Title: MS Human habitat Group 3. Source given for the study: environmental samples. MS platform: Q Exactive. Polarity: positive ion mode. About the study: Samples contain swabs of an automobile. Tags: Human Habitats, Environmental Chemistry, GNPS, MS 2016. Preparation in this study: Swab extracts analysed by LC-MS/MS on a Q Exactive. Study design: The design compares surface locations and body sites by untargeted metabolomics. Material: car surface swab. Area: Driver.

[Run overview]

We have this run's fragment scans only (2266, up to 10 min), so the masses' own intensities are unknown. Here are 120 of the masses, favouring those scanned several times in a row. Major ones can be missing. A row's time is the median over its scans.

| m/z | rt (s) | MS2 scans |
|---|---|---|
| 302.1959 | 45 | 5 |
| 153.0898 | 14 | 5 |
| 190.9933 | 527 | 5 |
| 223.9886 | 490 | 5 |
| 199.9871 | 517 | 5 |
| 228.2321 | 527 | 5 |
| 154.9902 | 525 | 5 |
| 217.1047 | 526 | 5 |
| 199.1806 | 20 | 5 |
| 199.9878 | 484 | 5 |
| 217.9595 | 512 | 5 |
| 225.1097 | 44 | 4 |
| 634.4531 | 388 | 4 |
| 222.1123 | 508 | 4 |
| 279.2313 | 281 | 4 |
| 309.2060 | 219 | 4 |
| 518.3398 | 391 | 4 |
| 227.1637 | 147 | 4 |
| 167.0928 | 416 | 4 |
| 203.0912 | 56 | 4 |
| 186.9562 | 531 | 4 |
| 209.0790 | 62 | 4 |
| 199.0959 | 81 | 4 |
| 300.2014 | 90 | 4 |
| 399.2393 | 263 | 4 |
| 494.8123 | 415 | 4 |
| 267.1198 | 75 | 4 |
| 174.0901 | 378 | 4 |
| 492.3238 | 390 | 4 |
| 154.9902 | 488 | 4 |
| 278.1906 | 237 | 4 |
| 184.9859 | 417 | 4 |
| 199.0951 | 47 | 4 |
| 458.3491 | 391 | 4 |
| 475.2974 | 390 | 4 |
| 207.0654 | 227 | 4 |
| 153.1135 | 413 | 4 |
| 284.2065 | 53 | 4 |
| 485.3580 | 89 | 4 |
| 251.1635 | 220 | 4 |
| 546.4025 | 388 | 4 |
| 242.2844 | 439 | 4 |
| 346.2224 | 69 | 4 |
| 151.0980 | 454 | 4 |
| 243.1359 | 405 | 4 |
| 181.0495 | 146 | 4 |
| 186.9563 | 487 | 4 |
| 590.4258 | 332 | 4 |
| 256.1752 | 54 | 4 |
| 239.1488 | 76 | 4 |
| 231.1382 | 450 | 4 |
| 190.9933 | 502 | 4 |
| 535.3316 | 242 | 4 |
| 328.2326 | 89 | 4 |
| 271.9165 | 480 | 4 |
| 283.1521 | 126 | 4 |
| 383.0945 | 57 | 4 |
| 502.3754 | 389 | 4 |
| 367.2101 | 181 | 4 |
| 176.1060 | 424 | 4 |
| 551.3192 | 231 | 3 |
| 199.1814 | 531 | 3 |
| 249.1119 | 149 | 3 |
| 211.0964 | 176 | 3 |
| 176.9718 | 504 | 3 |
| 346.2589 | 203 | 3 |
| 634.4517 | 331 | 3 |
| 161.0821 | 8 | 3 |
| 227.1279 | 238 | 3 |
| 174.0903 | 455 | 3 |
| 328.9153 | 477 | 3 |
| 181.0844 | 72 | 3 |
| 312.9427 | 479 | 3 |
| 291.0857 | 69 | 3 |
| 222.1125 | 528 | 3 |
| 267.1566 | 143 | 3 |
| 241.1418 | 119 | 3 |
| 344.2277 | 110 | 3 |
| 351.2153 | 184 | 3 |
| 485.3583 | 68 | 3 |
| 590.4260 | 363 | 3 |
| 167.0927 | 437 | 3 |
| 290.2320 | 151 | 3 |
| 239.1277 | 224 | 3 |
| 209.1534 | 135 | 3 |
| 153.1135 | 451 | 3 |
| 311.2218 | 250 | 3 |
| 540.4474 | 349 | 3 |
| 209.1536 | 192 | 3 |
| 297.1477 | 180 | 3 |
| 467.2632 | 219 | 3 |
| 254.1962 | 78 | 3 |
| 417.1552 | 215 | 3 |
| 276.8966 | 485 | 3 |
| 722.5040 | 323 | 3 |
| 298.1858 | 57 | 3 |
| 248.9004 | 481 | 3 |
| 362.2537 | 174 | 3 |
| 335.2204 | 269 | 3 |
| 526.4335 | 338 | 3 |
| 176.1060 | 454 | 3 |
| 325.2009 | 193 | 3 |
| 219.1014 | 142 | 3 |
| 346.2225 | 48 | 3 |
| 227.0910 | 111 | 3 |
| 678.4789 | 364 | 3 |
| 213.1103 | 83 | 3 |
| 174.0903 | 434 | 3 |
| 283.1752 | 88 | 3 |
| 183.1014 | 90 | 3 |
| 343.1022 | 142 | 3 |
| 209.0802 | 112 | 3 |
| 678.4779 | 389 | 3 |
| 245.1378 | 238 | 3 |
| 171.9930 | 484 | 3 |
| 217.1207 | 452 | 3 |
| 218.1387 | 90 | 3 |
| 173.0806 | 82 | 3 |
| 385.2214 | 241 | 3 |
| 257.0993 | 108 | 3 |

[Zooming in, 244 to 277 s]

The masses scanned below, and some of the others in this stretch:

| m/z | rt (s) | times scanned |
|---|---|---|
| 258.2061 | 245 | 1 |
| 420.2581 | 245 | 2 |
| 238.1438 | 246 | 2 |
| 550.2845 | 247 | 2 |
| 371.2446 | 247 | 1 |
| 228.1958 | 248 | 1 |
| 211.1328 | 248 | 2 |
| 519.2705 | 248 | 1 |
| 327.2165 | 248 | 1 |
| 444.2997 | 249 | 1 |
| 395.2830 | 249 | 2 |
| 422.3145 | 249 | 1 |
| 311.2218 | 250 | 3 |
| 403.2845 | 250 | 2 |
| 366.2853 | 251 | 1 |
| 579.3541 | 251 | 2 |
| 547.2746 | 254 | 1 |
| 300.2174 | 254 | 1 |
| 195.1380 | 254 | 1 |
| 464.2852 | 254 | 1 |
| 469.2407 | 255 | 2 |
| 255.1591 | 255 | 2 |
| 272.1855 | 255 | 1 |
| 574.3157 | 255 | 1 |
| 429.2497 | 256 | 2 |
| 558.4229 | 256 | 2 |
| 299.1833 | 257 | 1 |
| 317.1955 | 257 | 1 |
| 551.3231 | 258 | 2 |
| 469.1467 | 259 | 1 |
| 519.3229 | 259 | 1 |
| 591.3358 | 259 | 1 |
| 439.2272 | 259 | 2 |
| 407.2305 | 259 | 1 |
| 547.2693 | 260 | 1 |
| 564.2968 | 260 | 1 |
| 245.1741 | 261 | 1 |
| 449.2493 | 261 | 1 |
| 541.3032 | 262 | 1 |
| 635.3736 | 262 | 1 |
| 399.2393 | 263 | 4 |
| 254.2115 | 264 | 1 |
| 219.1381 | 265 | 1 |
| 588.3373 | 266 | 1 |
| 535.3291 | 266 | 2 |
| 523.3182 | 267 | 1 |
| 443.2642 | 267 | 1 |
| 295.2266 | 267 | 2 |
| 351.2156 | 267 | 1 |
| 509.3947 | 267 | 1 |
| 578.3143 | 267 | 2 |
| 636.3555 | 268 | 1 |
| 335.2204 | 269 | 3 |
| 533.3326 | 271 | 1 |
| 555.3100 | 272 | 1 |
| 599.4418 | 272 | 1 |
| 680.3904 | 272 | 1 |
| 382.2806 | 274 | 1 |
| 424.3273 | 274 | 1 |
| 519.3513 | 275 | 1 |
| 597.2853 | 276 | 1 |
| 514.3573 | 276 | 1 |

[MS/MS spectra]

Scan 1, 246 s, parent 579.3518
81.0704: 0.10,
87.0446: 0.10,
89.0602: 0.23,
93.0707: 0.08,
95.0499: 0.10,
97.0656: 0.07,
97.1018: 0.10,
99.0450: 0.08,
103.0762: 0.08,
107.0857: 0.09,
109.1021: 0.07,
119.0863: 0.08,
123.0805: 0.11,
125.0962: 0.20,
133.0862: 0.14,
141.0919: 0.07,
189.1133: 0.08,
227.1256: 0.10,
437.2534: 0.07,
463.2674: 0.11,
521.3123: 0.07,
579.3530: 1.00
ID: Ion formula probably C30H52NaO9+. This ion alone may not settle the call.
Peak assignments: m/z 579.3530 C30H52NaO9+ precursor; m/z 463.2674 C24H40NaO7+; m/z 227.1256 C10H20NaO4+; m/z 189.1133 C9H17O4+; m/z 141.0919 C8H13O2+; m/z 119.0863 C9H11+; m/z 109.1021 C8H13+; m/z 107.0857 C8H11+; m/z 103.0762 C5H11O2+; m/z 99.0450 C5H7O2+; m/z 97.1018 C7H13+; m/z 97.0656 C6H9O+; m/z 95.0499 C6H7O+; m/z 93.0707 C7H9+; m/z 89.0602 C4H9O2+; m/z 87.0446 C4H7O2+; m/z 81.0704 C6H9+

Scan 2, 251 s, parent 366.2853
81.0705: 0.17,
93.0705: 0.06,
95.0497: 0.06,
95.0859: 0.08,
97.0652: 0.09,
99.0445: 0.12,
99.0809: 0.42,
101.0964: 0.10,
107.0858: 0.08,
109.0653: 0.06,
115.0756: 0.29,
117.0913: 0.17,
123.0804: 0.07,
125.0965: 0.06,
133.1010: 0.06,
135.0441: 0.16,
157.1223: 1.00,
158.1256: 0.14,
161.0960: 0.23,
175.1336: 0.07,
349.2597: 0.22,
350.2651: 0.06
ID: C18H40NO6+; most likely C18H36O6 as [M+NH4]+. No structure assigned.
Peak assignments: m/z 349.2597 C18H37O6+ (NH3 lost); m/z 175.1336 C9H19O3+; m/z 161.0960 C11H13O+; m/z 157.1223 C9H17O2+; m/z 135.0441 C8H7O2+; m/z 117.0913 C6H13O2+; m/z 115.0756 C6H11O2+; m/z 109.0653 C7H9O+; m/z 107.0858 C8H11+; m/z 101.0964 C6H13O+; m/z 99.0809 C6H11O+; m/z 99.0445 C5H7O2+; m/z 97.0652 C6H9O+; m/z 95.0859 C7H11+; m/z 95.0497 C6H7O+; m/z 93.0705 C7H9+; m/z 81.0705 C6H9+
Ranked candidates for C18H36O6 [M+NH4]+: CC1COC(C)COC(C)COC(C)COC(C)COC(C)CO1: 7%; 1,5,9,13,17,21-hexaoxacyclotetracosane, C1COCCCOCCCOCCCOCCCOCCCOC1: 4%; C=CCOCC(C)OCC(C)OCC(C)OCC(C)OCC(C)O: 4%; not listed: 85%

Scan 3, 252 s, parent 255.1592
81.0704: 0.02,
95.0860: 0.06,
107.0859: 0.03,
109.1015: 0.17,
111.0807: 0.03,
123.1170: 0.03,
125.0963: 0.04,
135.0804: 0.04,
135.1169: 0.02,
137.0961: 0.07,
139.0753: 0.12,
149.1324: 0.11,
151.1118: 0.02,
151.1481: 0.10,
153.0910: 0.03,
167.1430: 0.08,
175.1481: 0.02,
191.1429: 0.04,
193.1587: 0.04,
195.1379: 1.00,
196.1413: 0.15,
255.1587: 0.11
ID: Ion formula C14H23O4+; adduct and structure open.
Peak assignments: m/z 255.1587 C14H23O4+ precursor; m/z 195.1379 C12H19O2+ (C2H4O2 lost); m/z 193.1587 C13H21O+ (CH2O3 lost); m/z 191.1429 C13H19O+ (CH2O2 + H2O lost); m/z 167.1430 C11H19O+ (C3H4O3 lost); m/z 151.1481 C11H19+; m/z 149.1324 C11H17+; m/z 139.0753 C8H11O2+; m/z 137.0961 C9H13O+; m/z 109.1015 C8H13+; m/z 95.0860 C7H11+

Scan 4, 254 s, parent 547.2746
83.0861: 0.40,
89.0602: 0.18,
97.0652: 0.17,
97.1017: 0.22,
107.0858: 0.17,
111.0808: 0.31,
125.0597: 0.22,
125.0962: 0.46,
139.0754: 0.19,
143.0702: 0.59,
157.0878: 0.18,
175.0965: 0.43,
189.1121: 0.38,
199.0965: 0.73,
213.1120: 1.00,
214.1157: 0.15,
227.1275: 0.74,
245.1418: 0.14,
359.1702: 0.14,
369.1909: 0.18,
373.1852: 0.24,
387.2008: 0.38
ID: Ion formula probably C26H43O12+. This ion alone may not settle the call.
Peak assignments: m/z 387.2008 C19H31O8+; m/z 373.1852 C18H29O8+; m/z 369.1909 C19H29O7+; m/z 359.1702 C17H27O8+; m/z 227.1275 C12H19O4+; m/z 213.1120 C11H17O4+; m/z 199.0965 C10H15O4+; m/z 189.1121 C9H17O4+; m/z 175.0965 C8H15O4+; m/z 143.0702 C7H11O3+; m/z 139.0754 C8H11O2+; m/z 125.0597 C7H9O2+; m/z 111.0808 C7H11O+; m/z 107.0858 C8H11+; m/z 97.1017 C7H13+; m/z 97.0652 C6H9O+; m/z 89.0602 C4H9O2+; m/z 83.0861 C6H11+

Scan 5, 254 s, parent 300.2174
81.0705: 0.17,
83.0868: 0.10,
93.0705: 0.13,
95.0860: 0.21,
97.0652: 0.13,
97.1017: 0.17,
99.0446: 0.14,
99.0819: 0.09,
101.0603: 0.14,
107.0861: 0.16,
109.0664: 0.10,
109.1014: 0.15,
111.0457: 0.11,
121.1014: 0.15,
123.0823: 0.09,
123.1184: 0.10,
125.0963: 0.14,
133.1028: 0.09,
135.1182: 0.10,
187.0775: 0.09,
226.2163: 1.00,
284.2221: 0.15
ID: Ion formula C16H30NO4+; adduct and structure open.
Peak assignments: m/z 226.2163 C14H28NO+ (C2H2O3 lost); m/z 121.1014 C9H13+; m/z 109.1014 C8H13+; m/z 107.0861 C8H11+; m/z 101.0603 C5H9O2+; m/z 99.0446 C5H7O2+; m/z 97.1017 C7H13+; m/z 97.0652 C6H9O+; m/z 95.0860 C7H11+; m/z 93.0705 C7H9+; m/z 81.0705 C6H9+

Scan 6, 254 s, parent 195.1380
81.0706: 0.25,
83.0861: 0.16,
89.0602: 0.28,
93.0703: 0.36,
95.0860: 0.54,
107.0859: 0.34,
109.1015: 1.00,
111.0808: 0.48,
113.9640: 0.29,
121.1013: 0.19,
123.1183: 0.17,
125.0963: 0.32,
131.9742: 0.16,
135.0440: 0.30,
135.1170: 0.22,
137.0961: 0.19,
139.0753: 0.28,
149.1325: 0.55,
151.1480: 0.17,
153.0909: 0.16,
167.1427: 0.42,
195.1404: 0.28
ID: Ion formula C12H19O2+; adduct and structure open.
Peak assignments: m/z 195.1404 C12H19O2+ precursor; m/z 167.1427 C11H19O+ (CO lost); m/z 153.0909 C9H13O2+ (C3H6 lost); m/z 151.1480 C11H19+ (CO2 lost); m/z 149.1325 C11H17+ (CH2O2 lost); m/z 139.0753 C8H11O2+ (C4H8 lost); m/z 137.0961 C9H13O+ (C3H6O lost); m/z 135.1170 C10H15+ (C2H4O2 lost); m/z 121.1013 C9H13+ (C3H6O2 lost); m/z 111.0808 C7H11O+ (C5H8O lost); m/z 109.1015 C8H13+ (C4H6O2 lost); m/z 107.0859 C8H11+ (C4H8O2 lost); m/z 95.0860 C7H11+; m/z 93.0703 C7H9+; m/z 83.0861 C6H11+; m/z 81.0706 C6H9+

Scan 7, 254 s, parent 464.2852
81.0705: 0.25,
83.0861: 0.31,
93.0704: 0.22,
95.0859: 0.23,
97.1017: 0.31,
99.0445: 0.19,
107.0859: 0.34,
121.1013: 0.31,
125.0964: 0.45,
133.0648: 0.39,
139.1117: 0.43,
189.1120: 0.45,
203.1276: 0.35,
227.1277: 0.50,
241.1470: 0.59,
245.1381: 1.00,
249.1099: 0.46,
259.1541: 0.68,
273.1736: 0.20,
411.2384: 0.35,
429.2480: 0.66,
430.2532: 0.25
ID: Ion formula C22H42NO9+; adduct and structure open. Likely class: Glycerolipids.
Peak assignments: m/z 429.2480 C22H37O8+ (H2O + NH3 lost); m/z 411.2384 C22H35O7+ (2 H2O + NH3 lost); m/z 259.1541 C13H23O5+; m/z 245.1381 C12H21O5+; m/z 241.1470 C16H19NO+•; m/z 227.1277 C12H19O4+; m/z 203.1276 C10H19O4+; m/z 189.1120 C9H17O4+; m/z 139.1117 C9H15O+; m/z 133.0648 C9H9O+; m/z 121.1013 C9H13+; m/z 107.0859 C8H11+; m/z 99.0445 C5H7O2+; m/z 97.1017 C7H13+; m/z 95.0859 C7H11+; m/z 93.0704 C7H9+; m/z 83.0861 C6H11+; m/z 81.0705 C6H9+

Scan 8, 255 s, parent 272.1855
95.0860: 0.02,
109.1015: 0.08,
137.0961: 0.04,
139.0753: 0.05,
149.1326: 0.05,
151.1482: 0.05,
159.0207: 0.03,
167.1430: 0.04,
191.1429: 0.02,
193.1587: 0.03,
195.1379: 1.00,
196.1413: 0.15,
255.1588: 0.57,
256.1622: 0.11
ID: Ion formula C14H26NO4+; adduct and structure open.
Peak assignments: m/z 255.1588 C14H23O4+ (NH3 lost); m/z 195.1379 C12H19O2+ (C2H7NO2 lost); m/z 151.1482 C11H19+; m/z 149.1326 C11H17+; m/z 139.0753 C8H11O2+; m/z 109.1015 C8H13+

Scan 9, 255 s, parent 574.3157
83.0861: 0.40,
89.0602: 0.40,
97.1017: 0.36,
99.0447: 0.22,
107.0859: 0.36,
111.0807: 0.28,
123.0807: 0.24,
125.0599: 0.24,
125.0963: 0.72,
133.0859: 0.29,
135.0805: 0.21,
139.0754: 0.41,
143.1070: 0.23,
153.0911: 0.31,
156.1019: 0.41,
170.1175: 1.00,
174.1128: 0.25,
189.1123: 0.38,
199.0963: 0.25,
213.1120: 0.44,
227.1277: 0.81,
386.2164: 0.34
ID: Fragments with one fitting formula: 174.1128 C8H16NO3+, 156.1019 C8H14NO2+, 143.1070 C8H15O2+, 125.0599 C7H9O2+, 111.0807 C7H11O+, 107.0859 C8H11+, 99.0447 C5H7O2+, 97.1017 C7H13+, 89.0602 C4H9O2+, 83.0861 C6H11+. Candidate ion formulas, none certain: C27H48N3O8S+, score 0.37; C28H49NO9P+, score 0.09. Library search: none.

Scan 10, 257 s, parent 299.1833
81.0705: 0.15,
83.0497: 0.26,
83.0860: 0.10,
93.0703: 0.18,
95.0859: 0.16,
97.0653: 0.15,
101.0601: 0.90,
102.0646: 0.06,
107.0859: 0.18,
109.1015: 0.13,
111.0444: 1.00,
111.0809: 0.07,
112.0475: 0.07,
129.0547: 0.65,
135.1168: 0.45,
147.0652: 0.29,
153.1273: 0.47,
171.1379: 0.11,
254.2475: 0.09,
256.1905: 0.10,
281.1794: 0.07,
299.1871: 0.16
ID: Ion formula C16H27O5+; adduct and structure open.
Peak assignments: m/z 299.1871 C16H27O5+ precursor; m/z 171.1379 C10H19O2+; m/z 153.1273 C10H17O+; m/z 147.0652 C6H11O4+; m/z 135.1168 C10H15+; m/z 129.0547 C6H9O3+; m/z 111.0809 C7H11O+; m/z 111.0444 C6H7O2+; m/z 109.1015 C8H13+; m/z 107.0859 C8H11+; m/z 101.0601 C5H9O2+; m/z 97.0653 C6H9O+; m/z 95.0859 C7H11+; m/z 93.0703 C7H9+; m/z 83.0860 C6H11+; m/z 83.0497 C5H7O+; m/z 81.0705 C6H9+

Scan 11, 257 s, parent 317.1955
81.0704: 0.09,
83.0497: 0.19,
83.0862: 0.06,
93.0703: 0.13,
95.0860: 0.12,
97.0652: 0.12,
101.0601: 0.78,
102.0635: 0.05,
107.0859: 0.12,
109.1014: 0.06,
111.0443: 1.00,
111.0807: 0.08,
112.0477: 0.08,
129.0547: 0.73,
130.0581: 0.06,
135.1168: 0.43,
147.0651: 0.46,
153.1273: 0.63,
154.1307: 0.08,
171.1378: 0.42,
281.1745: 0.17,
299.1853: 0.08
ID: C16H29O6+; most likely C16H28O6 as [M+H]+. No structure assigned.
Peak assignments: m/z 299.1853 C16H27O5+ (H2O lost); m/z 281.1745 C16H25O4+ (2 H2O lost); m/z 171.1378 C10H19O2+; m/z 153.1273 C10H17O+; m/z 147.0651 C6H11O4+; m/z 135.1168 C10H15+; m/z 129.0547 C6H9O3+; m/z 111.0807 C7H11O+; m/z 111.0443 C6H7O2+; m/z 109.1014 C8H13+; m/z 107.0859 C8H11+; m/z 101.0601 C5H9O2+; m/z 97.0652 C6H9O+; m/z 95.0860 C7H11+; m/z 93.0703 C7H9+; m/z 83.0862 C6H11+; m/z 83.0497 C5H7O+; m/z 81.0704 C6H9+

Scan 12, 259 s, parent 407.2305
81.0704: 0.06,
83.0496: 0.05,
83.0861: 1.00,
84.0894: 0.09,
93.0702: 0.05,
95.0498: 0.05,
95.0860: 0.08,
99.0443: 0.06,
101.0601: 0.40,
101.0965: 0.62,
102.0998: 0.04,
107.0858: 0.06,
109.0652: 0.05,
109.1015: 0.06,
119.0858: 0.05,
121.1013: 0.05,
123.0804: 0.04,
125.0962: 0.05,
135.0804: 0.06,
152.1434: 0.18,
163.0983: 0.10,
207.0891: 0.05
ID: Fragments with one fitting formula: 152.1434 C10H18N+, 109.1015 C8H13+, 107.0858 C8H11+, 101.0965 C6H13O+, 101.0601 C5H9O2+, 99.0443 C5H7O2+, 95.0860 C7H11+, 93.0702 C7H9+, 83.0861 C6H11+, 81.0704 C6H9+. Formula: undetermined. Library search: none.

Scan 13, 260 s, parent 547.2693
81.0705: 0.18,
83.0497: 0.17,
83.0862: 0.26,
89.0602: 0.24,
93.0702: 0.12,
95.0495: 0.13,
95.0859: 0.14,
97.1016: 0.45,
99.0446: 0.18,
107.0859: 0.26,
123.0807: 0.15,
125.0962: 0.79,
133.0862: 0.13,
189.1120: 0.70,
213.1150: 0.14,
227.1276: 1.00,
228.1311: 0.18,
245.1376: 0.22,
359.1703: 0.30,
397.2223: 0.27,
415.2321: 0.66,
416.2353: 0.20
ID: Fragments with one fitting formula: 107.0859 C8H11+, 99.0446 C5H7O2+, 97.1016 C7H13+, 95.0859 C7H11+, 95.0495 C6H7O+, 93.0702 C7H9+, 89.0602 C4H9O2+, 83.0862 C6H11+, 83.0497 C5H7O+, 81.0705 C6H9+. Formula: undetermined. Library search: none.

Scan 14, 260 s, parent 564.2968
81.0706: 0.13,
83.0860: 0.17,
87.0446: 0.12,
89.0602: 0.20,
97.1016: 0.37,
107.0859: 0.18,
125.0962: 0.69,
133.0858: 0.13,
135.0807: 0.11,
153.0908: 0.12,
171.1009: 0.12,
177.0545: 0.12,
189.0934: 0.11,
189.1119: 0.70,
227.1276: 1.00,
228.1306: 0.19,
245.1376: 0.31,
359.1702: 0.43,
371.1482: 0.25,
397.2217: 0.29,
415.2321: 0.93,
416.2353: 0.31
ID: Fragments with one fitting formula: 107.0859 C8H11+, 97.1016 C7H13+, 89.0602 C4H9O2+, 87.0446 C4H7O2+, 83.0860 C6H11+, 81.0706 C6H9+. Formula: undetermined. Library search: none.

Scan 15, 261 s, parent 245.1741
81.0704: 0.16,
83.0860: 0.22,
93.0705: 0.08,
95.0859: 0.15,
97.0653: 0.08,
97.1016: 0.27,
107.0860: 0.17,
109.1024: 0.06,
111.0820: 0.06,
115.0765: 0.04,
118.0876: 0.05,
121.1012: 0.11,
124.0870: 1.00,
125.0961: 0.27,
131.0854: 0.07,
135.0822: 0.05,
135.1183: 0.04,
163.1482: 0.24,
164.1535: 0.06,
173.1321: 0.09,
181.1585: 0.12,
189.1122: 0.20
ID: Tentatively Brassylic acid, O=C(O)CCCCCCCCCCCC(=O)O or a related isomer (C13H24O4, [M+H]+). Likely class: Fatty Acyls.
Peak assignments: m/z 189.1122 C9H17O4+ (C4H8 lost); m/z 181.1585 C12H21O+ (CH2O2 + H2O lost); m/z 173.1321 C13H17+; m/z 163.1482 C12H19+; m/z 131.0854 C10H11+; m/z 121.1012 C9H13+; m/z 115.0765 C6H11O2+; m/z 107.0860 C8H11+; m/z 97.1016 C7H13+; m/z 97.0653 C6H9O+; m/z 95.0859 C7H11+; m/z 93.0705 C7H9+; m/z 83.0860 C6H11+; m/z 81.0704 C6H9+

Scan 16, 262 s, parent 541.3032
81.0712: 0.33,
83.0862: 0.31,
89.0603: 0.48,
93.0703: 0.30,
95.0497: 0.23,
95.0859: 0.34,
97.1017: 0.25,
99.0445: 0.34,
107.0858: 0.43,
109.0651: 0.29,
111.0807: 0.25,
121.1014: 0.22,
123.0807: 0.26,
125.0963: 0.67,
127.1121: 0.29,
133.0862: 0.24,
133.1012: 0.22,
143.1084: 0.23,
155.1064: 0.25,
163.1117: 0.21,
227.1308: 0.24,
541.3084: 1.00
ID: Fragments with one fitting formula: 127.1121 C8H15O+, 121.1014 C9H13+, 111.0807 C7H11O+, 109.0651 C7H9O+, 107.0858 C8H11+, 99.0445 C5H7O2+, 97.1017 C7H13+, 95.0859 C7H11+, 95.0497 C6H7O+, 93.0703 C7H9+, 89.0603 C4H9O2+, 83.0862 C6H11+. Formula: undetermined. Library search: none.

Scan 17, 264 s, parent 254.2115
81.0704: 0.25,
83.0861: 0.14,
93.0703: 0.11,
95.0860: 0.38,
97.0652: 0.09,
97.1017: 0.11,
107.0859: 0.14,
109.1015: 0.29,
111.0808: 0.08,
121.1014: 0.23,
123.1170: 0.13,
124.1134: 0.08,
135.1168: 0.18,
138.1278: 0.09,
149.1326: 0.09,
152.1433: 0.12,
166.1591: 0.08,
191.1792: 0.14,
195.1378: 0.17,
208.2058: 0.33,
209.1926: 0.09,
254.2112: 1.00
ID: Ion formula C15H28NO2+; adduct and structure open.
Peak assignments: m/z 254.2112 C15H28NO2+ precursor; m/z 208.2058 C14H26N+ (CH2O2 lost); m/z 195.1378 C12H19O2+ (C3H9N lost); m/z 191.1792 C14H23+ (CH5NO2 lost); m/z 166.1591 C11H20N+ (C4H8O2 lost); m/z 152.1433 C10H18N+; m/z 149.1326 C11H17+; m/z 138.1278 C9H16N+; m/z 135.1168 C10H15+; m/z 123.1170 C9H15+; m/z 121.1014 C9H13+; m/z 111.0808 C7H11O+; m/z 109.1015 C8H13+; m/z 107.0859 C8H11+; m/z 97.1017 C7H13+; m/z 97.0652 C6H9O+; m/z 95.0860 C7H11+; m/z 93.0703 C7H9+; m/z 83.0861 C6H11+; m/z 81.0704 C6H9+

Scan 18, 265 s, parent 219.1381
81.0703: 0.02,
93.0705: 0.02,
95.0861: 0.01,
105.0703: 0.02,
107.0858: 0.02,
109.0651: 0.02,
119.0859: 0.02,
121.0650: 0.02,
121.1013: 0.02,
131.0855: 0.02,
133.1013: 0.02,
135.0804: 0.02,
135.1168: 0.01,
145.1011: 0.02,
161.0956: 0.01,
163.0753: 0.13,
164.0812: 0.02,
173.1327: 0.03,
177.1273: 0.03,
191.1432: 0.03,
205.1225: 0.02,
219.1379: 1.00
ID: Ion formula C14H19O2+; adduct and structure open.
Peak assignments: m/z 219.1379 C14H19O2+ precursor; m/z 205.1225 C13H17O2+ (CH2 lost); m/z 191.1432 C13H19O+ (CO lost); m/z 177.1273 C12H17O+ (C2H2O lost); m/z 173.1327 C13H17+ (CH2O2 lost); m/z 163.0753 C10H11O2+ (C4H8 lost); m/z 161.0956 C11H13O+ (C3H6O lost); m/z 145.1011 C11H13+ (C3H6O2 lost); m/z 135.1168 C10H15+ (C4H4O2 lost); m/z 131.0855 C10H11+ (C4H8O2 lost); m/z 121.1013 C9H13+ (C5H6O2 lost); m/z 121.0650 C8H9O+ (C6H10O lost); m/z 119.0859 C9H11+; m/z 109.0651 C7H9O+; m/z 107.0858 C8H11+; m/z 105.0703 C8H9+; m/z 95.0861 C7H11+; m/z 93.0705 C7H9+; m/z 81.0703 C6H9+

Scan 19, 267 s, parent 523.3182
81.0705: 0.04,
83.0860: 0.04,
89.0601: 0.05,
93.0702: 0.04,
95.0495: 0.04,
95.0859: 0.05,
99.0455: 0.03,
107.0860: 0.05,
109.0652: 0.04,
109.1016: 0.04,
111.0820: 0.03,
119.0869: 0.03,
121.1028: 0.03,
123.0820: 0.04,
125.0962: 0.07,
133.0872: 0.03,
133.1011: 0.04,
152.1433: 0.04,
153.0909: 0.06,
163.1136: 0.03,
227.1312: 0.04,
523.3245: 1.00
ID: Fragments with one fitting formula: 152.1433 C10H18N+, 109.1016 C8H13+, 109.0652 C7H9O+, 107.0860 C8H11+, 95.0859 C7H11+, 95.0495 C6H7O+, 93.0702 C7H9+, 89.0601 C4H9O2+, 83.0860 C6H11+, 81.0705 C6H9+. Formula: undetermined. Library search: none.

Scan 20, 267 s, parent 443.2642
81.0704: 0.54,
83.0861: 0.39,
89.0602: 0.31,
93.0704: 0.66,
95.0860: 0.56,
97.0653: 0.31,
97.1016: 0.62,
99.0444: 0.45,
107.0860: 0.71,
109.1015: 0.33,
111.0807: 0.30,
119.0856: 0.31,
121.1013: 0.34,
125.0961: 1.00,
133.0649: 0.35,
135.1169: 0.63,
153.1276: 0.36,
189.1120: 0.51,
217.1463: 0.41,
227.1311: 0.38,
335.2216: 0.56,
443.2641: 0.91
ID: Ion formula C23H39O8+; adduct and structure open.
Peak assignments: m/z 443.2641 C23H39O8+ precursor; m/z 335.2216 C20H31O4+; m/z 189.1120 C9H17O4+; m/z 153.1276 C10H17O+; m/z 135.1169 C10H15+; m/z 133.0649 C9H9O+; m/z 121.1013 C9H13+; m/z 119.0856 C9H11+; m/z 111.0807 C7H11O+; m/z 109.1015 C8H13+; m/z 107.0860 C8H11+; m/z 99.0444 C5H7O2+; m/z 97.1016 C7H13+; m/z 97.0653 C6H9O+; m/z 95.0860 C7H11+; m/z 93.0704 C7H9+; m/z 89.0602 C4H9O2+; m/z 83.0861 C6H11+; m/z 81.0704 C6H9+

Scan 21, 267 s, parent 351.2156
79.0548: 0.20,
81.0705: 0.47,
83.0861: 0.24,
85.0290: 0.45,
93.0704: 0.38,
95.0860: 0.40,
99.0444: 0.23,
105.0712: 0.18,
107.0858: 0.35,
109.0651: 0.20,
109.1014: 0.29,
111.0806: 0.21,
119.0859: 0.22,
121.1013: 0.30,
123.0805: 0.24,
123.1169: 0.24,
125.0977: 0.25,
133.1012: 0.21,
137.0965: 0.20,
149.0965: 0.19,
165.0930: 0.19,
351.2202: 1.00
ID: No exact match. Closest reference: FA 18:3;O2 ([M+H-H2O]+ 293.2111), shifted by +58.0055 (+C2H2O2). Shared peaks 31, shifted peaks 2. Ion formula C20H31O5+. The link is tentative.
Peak assignments: m/z 351.2202 C20H31O5+ precursor; m/z 149.0965 C10H13O+; m/z 137.0965 C9H13O+; m/z 123.1169 C9H15+; m/z 121.1013 C9H13+; m/z 119.0859 C9H11+; m/z 111.0806 C7H11O+; m/z 109.1014 C8H13+; m/z 109.0651 C7H9O+; m/z 107.0858 C8H11+; m/z 95.0860 C7H11+; m/z 93.0704 C7H9+; m/z 83.0861 C6H11+; m/z 81.0705 C6H9+; m/z 79.0548 C6H7+

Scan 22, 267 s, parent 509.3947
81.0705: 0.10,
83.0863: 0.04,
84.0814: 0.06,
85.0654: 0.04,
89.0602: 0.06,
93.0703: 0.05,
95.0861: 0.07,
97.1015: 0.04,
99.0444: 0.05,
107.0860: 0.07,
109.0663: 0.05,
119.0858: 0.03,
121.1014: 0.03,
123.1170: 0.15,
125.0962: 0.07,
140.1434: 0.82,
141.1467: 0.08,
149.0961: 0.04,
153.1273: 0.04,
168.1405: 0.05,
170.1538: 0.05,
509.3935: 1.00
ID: Ion formula probably C29H53N2O5+.
Peak assignments: m/z 509.3935 C29H53N2O5+ precursor; m/z 170.1538 C10H20NO+; m/z 153.1273 C10H17O+; m/z 149.0961 C10H13O+; m/z 140.1434 C9H18N+; m/z 123.1170 C9H15+; m/z 121.1014 C9H13+; m/z 119.0858 C9H11+; m/z 107.0860 C8H11+; m/z 99.0444 C5H7O2+; m/z 97.1015 C7H13+; m/z 95.0861 C7H11+; m/z 93.0703 C7H9+; m/z 85.0654 C5H9O+; m/z 84.0814 C5H10N+; m/z 83.0863 C6H11+; m/z 81.0705 C6H9+

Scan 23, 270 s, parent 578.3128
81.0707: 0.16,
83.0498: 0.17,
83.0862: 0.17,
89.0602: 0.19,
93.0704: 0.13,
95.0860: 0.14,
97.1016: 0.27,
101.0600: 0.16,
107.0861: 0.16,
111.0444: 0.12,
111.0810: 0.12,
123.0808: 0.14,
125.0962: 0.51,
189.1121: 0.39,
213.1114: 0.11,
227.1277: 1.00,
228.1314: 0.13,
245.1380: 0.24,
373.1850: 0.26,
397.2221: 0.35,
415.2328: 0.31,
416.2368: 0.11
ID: Fragments with one fitting formula: 111.0810 C7H11O+, 111.0444 C6H7O2+, 107.0861 C8H11+, 101.0600 C5H9O2+, 97.1016 C7H13+, 95.0860 C7H11+, 93.0704 C7H9+, 89.0602 C4H9O2+, 83.0862 C6H11+, 83.0498 C5H7O+, 81.0707 C6H9+. Formula: undetermined. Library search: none.

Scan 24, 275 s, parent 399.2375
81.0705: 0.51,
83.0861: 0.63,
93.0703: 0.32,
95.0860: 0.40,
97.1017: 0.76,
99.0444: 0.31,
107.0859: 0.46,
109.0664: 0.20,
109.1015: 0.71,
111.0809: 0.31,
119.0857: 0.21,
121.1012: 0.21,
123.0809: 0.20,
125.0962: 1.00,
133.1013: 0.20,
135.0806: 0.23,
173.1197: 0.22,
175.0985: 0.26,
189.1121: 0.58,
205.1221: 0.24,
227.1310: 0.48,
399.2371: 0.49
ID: Ion formula C21H35O7+; adduct and structure open. A better scan would help confirm this.
Peak assignments: m/z 399.2371 C21H35O7+ precursor; m/z 205.1221 C13H17O2+; m/z 189.1121 C9H17O4+; m/z 121.1012 C9H13+; m/z 119.0857 C9H11+; m/z 111.0809 C7H11O+; m/z 109.1015 C8H13+; m/z 107.0859 C8H11+; m/z 99.0444 C5H7O2+; m/z 97.1017 C7H13+; m/z 95.0860 C7H11+; m/z 93.0703 C7H9+; m/z 83.0861 C6H11+; m/z 81.0705 C6H9+

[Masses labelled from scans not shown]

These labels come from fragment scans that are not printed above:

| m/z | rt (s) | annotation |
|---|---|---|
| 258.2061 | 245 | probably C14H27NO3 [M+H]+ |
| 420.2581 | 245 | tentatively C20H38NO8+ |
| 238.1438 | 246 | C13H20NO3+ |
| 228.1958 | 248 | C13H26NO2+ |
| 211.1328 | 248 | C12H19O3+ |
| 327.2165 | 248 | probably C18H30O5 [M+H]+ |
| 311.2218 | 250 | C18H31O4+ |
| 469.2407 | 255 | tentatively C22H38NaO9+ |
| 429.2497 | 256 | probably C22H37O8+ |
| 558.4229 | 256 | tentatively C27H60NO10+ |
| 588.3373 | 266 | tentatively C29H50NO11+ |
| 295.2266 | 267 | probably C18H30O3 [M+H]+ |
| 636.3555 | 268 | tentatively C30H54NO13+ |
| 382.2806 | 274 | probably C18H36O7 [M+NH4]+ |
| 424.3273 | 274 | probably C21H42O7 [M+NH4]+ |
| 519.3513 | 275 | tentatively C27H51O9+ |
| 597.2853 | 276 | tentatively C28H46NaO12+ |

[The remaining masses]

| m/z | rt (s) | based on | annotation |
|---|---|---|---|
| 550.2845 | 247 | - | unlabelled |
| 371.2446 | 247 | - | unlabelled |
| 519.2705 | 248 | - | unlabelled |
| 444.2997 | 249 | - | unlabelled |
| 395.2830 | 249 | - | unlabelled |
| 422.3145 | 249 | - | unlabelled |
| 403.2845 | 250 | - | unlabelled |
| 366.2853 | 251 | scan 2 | probably C18H36O6 [M+NH4]+ |
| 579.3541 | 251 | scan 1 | tentatively C30H52NaO9+ |
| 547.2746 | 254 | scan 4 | tentatively C26H43O12+ |
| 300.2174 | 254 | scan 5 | C16H30NO4+ |
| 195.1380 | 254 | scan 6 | C12H19O2+ |
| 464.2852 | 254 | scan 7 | C22H42NO9+ |
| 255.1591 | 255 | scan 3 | C14H23O4+ |
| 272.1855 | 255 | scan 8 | C14H26NO4+ |
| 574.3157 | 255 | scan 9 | unlabelled |
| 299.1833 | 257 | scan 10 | C16H27O5+ |
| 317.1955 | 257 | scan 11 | probably C16H28O6 [M+H]+ |
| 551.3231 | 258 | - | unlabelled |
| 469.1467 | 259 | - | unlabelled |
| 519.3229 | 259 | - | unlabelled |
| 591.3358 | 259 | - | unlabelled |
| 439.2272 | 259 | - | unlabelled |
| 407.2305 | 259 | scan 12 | unlabelled |
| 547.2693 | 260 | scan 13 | unlabelled |
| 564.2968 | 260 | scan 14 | unlabelled |
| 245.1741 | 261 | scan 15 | tentatively Brassylic acid or an isomer, C13H24O4 [M+H]+, usually a lab contaminant |
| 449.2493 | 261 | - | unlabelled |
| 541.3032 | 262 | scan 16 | unlabelled |
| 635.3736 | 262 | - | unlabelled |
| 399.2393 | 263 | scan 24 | probably C21H35O7+ |
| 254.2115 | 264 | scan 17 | C15H28NO2+ |
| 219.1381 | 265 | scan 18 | C14H19O2+ |
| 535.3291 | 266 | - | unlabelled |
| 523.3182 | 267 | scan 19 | unlabelled |
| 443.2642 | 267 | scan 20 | C23H39O8+ |
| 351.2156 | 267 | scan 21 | C20H31O5+ |
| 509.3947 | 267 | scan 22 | tentatively C29H53N2O5+ |
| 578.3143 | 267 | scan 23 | unlabelled |
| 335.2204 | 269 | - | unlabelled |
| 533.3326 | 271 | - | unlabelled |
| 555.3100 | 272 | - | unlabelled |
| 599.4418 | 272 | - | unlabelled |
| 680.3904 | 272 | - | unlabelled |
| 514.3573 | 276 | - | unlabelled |